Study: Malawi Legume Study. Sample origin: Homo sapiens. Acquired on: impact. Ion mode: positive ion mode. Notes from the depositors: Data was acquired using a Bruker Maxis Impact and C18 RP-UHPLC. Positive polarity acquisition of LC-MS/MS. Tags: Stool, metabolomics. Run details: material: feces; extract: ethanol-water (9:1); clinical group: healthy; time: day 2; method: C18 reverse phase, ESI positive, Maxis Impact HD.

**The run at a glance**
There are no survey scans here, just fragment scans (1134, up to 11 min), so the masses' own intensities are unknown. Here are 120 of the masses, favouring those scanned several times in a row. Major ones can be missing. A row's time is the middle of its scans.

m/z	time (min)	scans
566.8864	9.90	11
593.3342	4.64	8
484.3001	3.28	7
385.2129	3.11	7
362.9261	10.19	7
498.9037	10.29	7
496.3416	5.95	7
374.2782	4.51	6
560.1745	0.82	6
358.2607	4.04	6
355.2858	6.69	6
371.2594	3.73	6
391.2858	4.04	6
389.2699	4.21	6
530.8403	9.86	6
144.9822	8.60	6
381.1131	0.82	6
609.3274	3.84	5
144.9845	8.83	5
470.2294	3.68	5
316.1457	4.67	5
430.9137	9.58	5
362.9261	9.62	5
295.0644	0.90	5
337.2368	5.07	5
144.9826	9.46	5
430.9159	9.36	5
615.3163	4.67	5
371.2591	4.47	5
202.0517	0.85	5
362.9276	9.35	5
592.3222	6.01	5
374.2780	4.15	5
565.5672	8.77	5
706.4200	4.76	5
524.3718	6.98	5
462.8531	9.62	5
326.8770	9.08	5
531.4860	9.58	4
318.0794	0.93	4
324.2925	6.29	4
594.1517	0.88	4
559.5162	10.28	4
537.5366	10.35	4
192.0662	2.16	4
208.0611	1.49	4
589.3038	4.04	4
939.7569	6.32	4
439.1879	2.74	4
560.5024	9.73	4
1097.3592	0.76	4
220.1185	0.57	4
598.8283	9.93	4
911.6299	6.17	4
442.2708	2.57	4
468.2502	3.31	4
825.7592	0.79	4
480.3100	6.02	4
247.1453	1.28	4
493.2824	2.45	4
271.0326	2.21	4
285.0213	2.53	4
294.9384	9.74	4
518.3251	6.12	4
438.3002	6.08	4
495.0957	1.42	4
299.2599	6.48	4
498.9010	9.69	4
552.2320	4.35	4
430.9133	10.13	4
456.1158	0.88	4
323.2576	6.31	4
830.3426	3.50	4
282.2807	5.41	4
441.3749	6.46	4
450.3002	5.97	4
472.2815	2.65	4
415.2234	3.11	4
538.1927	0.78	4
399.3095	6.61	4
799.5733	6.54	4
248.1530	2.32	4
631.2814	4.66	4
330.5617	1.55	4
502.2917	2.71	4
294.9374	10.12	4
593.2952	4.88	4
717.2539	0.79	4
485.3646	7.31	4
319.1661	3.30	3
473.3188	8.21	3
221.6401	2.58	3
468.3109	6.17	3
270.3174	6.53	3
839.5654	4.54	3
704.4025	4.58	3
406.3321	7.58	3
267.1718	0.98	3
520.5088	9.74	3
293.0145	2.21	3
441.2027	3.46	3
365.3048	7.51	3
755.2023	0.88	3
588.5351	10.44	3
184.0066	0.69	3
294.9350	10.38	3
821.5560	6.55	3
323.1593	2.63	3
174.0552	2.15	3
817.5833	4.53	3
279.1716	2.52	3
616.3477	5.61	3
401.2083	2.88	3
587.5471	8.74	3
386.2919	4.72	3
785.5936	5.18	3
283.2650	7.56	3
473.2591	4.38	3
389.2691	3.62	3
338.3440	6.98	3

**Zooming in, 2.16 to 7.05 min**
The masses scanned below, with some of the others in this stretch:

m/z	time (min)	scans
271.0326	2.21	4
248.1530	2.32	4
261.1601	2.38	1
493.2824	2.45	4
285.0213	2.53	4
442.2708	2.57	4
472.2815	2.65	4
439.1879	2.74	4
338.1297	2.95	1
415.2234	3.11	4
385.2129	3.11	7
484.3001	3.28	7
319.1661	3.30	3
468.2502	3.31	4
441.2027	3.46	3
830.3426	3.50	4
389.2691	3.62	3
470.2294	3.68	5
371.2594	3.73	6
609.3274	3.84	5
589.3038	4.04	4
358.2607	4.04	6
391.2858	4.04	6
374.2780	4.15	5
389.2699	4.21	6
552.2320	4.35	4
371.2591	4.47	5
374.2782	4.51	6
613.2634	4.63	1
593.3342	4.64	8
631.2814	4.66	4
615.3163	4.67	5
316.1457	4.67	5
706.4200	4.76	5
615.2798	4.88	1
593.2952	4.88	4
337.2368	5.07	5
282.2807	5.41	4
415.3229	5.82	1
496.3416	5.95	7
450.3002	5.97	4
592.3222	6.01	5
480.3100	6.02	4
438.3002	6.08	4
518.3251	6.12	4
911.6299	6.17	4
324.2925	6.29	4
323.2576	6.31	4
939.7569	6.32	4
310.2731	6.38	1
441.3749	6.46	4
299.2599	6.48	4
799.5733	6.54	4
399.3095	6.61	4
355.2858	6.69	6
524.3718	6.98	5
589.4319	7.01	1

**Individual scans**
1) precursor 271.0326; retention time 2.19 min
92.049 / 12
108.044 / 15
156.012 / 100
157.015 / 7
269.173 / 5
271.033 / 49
Peaks explained: 156.012 C6H6NO2S+, 108.044 C6H6NO+. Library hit: sulfamethizole; C9H10N4O2S2; [M+H]+; Cc1nnc(NS(=O)(=O)c2ccc(N)cc2)s1.

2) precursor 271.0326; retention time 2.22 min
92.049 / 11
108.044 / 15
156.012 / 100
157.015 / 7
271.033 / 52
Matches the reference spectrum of sulfamethizole. Formula C9H10N4O2S2, ion [M+H]+, structure c1cc(S(=O)(=O)Nc2nnc(C)s2)ccc1N.

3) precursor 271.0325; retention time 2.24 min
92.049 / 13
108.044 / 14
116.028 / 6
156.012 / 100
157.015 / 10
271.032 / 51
Assigned ions: 156.012 C6H6NO2S+, 108.044 C6H6NO+, 92.049 C6H6N+. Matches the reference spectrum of sulfamethizole. Formula C9H10N4O2S2, ion [M+H]+, structure Cc1nnc(NS(=O)(=O)c2ccc(N)cc2)s1. (Benzene and substituted derivatives)

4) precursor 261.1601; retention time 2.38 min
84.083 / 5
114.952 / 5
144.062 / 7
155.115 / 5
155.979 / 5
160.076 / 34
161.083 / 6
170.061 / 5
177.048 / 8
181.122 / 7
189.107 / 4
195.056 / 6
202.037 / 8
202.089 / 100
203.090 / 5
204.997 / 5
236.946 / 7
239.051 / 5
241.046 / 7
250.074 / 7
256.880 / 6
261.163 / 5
Peaks explained: 181.122 C11H17O2+, 160.076 C10H10NO+. Tentative composition C15H21N2O2+. Some main peaks are unassigned, so the spectrum may be mixed.

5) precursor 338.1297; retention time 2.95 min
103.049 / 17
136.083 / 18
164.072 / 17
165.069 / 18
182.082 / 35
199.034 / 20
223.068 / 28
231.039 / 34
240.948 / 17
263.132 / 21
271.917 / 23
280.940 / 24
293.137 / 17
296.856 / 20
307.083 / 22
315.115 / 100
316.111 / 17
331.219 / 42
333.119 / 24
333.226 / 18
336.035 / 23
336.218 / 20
Fragments with one fitting formula: 103.049 C3H7N2O2+. No formula scored well. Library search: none.

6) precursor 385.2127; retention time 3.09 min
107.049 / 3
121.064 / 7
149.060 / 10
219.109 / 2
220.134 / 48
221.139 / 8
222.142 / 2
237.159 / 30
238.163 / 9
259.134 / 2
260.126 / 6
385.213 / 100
The ion is C22H29N2O4+. Estimated probability 0.99.

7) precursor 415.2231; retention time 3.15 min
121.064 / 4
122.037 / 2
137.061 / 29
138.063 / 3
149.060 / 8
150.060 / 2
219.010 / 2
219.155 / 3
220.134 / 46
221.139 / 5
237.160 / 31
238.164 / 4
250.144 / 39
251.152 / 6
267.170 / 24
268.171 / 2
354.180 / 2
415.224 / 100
Assigned ions: 250.144 C14H20NO3+, 237.160 C13H21N2O2+, 220.134 C13H18NO2+. Ion C23H31N2O5+, likely [M+H]+ of C23H30N2O5; structure open. Estimated probability 0.96. Likely class: Phenols.
Possible structures for C23H30N2O5 [M+H]+ (probability):
0.20 COc1cc(CCC(=O)NCCCCNC(=O)CCc2ccc(O)cc2)ccc1O (in silico)
0.80 other

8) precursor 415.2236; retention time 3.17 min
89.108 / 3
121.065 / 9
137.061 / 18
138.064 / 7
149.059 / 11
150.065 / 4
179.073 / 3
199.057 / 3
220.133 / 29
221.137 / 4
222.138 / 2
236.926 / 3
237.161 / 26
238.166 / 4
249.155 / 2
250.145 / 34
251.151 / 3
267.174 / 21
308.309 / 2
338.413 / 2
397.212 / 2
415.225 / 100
Ion C23H31N2O5+, likely [M+H]+ of C23H30N2O5; structure open. Estimated probability 0.95. Likely class: Phenols.
Possible structures for C23H30N2O5 [M+H]+ (probability):
0.20 COc1cc(CCC(=O)NCCCCNC(=O)CCc2ccc(O)cc2)ccc1O (in silico)
0.80 other

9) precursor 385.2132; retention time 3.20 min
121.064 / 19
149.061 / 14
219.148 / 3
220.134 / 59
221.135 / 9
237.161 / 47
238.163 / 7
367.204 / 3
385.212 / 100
The ion is C22H29N2O4+. Estimated probability 0.99.

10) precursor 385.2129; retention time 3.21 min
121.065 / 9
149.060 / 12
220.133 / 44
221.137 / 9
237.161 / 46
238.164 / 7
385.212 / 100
The ion is C22H29N2O4+. Estimated probability 0.99.

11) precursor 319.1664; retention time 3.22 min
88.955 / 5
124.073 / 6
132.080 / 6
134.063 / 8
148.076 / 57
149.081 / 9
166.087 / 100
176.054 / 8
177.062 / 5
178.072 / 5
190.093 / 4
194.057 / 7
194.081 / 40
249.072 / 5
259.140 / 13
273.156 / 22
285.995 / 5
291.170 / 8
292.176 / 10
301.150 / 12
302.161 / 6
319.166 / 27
Assigned product ions: 166.087 C9H12NO2+, 148.076 C9H10NO+. Ion C17H23N2O4+, likely [M+H]+ of C17H22N2O4; structure open. Estimated probability 0.91.

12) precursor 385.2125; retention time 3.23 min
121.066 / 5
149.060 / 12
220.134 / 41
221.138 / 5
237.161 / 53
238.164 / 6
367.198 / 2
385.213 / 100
The ion is C22H29N2O4+. Estimated probability 0.99.

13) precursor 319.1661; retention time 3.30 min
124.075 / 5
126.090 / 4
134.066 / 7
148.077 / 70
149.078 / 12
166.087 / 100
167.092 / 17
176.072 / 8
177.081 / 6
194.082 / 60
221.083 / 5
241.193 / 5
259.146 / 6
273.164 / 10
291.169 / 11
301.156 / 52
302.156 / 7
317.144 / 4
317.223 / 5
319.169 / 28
Ion C17H23N2O4+, likely [M+H]+ of C17H22N2O4; structure open. Estimated probability 0.93.

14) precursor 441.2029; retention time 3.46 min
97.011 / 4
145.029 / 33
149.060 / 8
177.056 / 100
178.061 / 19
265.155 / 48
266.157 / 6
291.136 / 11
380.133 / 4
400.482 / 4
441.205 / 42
Neutral losses: C10H8O3 (a feruloyl unit) to 265.155. Characteristic ions: 177.056 feruloyl acylium. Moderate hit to Diferuloyl putrescine, COc1cc(C=CC(=O)NCCCCNC(=O)C=Cc2ccc(O)c(OC)c2)ccc1O; C24H28N2O6 as [M+H]+. The formula is firmer than the structure. (Benzenoids > Phenols)

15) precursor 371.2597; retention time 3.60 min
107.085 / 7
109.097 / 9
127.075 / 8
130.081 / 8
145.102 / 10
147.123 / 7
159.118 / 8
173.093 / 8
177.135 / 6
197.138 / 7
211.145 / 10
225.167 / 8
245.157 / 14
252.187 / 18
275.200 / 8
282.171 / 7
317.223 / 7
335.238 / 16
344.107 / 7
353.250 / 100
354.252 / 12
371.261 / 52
The ion is C24H35O3+. Estimated probability 0.92.

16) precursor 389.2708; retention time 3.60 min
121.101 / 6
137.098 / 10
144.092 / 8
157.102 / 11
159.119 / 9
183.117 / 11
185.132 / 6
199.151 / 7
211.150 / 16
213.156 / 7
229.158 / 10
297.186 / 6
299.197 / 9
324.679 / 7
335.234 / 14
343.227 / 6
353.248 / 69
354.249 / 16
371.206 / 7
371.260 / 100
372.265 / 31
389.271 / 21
The ion is C24H37O4+. Estimated probability 1.00. Likely class: Steroids and steroid derivatives.
Possible structures (probability):
0.04 3beta-Hydroxy-11-oxo-5beta-chol-8-en-24-oic Acid, CC(CCC(=O)O)C1CCC2C3=C(C(=O)CC21C)C1(C)CCC(O)CC1CC3 as [M+H]+
0.04 3,12-Diketocholanic acid, CC(CCC(=O)O)C1CCC2C3CCC4CC(=O)CCC4(C)C3CC(=O)C12C as [M+H]+
0.03 3beta,7alpha,12alpha-Trihydroxychol-5-en-24-oic Acid, CC(CCC(=O)O)C1CCC2C3C(O)C=C4CC(O)CCC4(C)C3CC(O)C12C as [M+H-H2O]+
0.89 other

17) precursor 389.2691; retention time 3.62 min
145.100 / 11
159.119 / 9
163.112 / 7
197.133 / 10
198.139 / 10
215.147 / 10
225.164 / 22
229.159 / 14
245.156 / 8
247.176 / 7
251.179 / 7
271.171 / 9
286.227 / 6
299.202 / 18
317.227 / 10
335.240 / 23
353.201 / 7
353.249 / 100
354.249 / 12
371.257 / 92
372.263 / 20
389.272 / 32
Fragment formulas: 371.257 C24H35O3+, 353.249 C24H33O2+, 225.164 C17H21+. The ion is C24H37O4+. Estimated probability 1.00. Likely class: Steroids and steroid derivatives.

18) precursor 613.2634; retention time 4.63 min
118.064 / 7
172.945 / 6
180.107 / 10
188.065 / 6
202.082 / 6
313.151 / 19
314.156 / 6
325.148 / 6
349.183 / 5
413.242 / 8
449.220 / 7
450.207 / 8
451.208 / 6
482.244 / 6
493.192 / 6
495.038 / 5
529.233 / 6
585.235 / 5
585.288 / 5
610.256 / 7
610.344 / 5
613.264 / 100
Mass differences fit C2H4 to 585.235, C6H10O5 to 451.208. No formula scored well. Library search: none.

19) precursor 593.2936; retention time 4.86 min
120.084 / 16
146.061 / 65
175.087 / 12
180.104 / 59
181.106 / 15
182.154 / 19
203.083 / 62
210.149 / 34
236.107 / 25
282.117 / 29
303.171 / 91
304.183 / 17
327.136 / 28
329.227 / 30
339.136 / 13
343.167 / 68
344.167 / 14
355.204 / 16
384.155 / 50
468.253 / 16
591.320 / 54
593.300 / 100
Tentative composition C32H41N4O7+. A better scan would help confirm this. Estimated probability 0.84.

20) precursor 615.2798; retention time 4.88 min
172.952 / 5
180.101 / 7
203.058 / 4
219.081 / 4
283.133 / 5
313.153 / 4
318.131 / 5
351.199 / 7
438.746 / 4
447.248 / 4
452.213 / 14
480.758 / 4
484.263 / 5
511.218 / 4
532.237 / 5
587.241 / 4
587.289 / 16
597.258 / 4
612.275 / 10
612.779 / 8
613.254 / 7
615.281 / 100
Tentative composition C32H40N4NaO7+. This ion alone may not settle the call. Estimated probability 0.85.

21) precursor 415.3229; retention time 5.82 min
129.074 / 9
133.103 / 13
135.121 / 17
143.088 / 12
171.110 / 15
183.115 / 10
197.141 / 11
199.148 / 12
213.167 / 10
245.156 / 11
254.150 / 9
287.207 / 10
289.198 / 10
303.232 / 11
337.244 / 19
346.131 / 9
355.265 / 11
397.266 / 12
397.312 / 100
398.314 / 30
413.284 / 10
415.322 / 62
Mass differences fit H2O to 397.312. Assigned product ions: 397.312 C27H41O2+, 355.265 C24H35O2+, 303.232 C20H31O2+, 199.148 C15H19+. Tentative composition C27H43O3+.

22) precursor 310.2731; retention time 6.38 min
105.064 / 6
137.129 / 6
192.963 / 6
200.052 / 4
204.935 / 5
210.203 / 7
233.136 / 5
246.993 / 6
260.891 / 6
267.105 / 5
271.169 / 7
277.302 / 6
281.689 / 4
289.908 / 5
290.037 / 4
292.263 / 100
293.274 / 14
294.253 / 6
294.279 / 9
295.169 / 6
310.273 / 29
Mass differences fit H2O to 292.263. Tentative composition C19H36NO2+. Estimated probability 0.80.

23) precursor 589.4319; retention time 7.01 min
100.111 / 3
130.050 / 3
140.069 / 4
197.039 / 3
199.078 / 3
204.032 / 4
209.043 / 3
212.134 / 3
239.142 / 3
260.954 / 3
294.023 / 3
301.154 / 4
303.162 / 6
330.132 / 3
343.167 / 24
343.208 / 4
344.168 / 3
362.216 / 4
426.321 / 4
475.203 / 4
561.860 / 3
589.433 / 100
Fragments with one fitting formula: 130.050 C5H8NO3+. No formula scored well. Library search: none.

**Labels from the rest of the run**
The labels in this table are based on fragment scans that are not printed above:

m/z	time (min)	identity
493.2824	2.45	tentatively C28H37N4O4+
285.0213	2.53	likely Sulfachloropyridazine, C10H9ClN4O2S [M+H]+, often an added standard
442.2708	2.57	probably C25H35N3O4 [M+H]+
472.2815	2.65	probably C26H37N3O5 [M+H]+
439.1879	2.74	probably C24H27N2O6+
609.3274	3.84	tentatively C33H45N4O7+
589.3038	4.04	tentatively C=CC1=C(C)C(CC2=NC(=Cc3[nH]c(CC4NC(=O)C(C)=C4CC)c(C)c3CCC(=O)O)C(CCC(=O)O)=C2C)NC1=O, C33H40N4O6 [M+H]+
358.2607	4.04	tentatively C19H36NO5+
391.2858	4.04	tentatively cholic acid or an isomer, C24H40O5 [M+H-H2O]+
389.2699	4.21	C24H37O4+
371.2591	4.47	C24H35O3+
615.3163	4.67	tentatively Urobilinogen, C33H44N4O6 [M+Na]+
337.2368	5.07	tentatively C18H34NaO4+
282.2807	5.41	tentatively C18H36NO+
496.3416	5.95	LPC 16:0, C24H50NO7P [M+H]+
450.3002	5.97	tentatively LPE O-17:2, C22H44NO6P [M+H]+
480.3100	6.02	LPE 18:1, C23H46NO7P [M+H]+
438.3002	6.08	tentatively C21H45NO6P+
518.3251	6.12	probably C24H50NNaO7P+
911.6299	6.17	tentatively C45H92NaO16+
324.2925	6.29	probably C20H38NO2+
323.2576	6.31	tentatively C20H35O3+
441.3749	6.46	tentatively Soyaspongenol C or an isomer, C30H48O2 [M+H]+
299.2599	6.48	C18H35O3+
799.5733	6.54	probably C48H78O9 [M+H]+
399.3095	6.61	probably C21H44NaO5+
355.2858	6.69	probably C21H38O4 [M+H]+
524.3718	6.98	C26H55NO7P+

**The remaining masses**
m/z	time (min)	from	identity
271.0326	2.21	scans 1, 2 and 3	putatively sulfamethizole, C9H10N4O2S2 [M+H]+, often an added standard
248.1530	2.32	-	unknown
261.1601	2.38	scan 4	tentatively C15H21N2O2+ (the spectrum may be mixed)
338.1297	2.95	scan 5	unknown
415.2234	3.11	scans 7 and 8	probably C23H30N2O5 [M+H]+
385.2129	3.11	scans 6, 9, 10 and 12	C22H29N2O4+
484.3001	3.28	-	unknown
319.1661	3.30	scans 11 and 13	probably C17H22N2O4 [M+H]+
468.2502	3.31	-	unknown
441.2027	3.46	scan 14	tentatively Diferuloyl putrescine or an isomer, C24H28N2O6 [M+H]+
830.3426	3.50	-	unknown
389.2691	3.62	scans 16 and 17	C24H37O4+
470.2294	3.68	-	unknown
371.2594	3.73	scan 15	C24H35O3+
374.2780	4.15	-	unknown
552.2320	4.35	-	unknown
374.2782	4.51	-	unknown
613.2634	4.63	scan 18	unknown
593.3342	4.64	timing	probably [M+H]+ of the molecule that gives 615.3163 (tentatively Urobilinogen)
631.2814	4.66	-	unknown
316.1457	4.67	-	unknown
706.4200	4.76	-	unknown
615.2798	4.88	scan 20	tentatively C32H40N4NaO7+
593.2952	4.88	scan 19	tentatively C32H41N4O7+
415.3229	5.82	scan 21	tentatively C27H43O3+
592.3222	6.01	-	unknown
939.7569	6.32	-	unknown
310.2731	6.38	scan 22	tentatively C19H36NO2+
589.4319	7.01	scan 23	unknown

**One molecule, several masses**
- At 4.67 min, 2 masses probably come from one molecule, tentatively Urobilinogen (C33H44N4O6): 615.3163 [M+Na]+ and 593.3342 [M+H]+.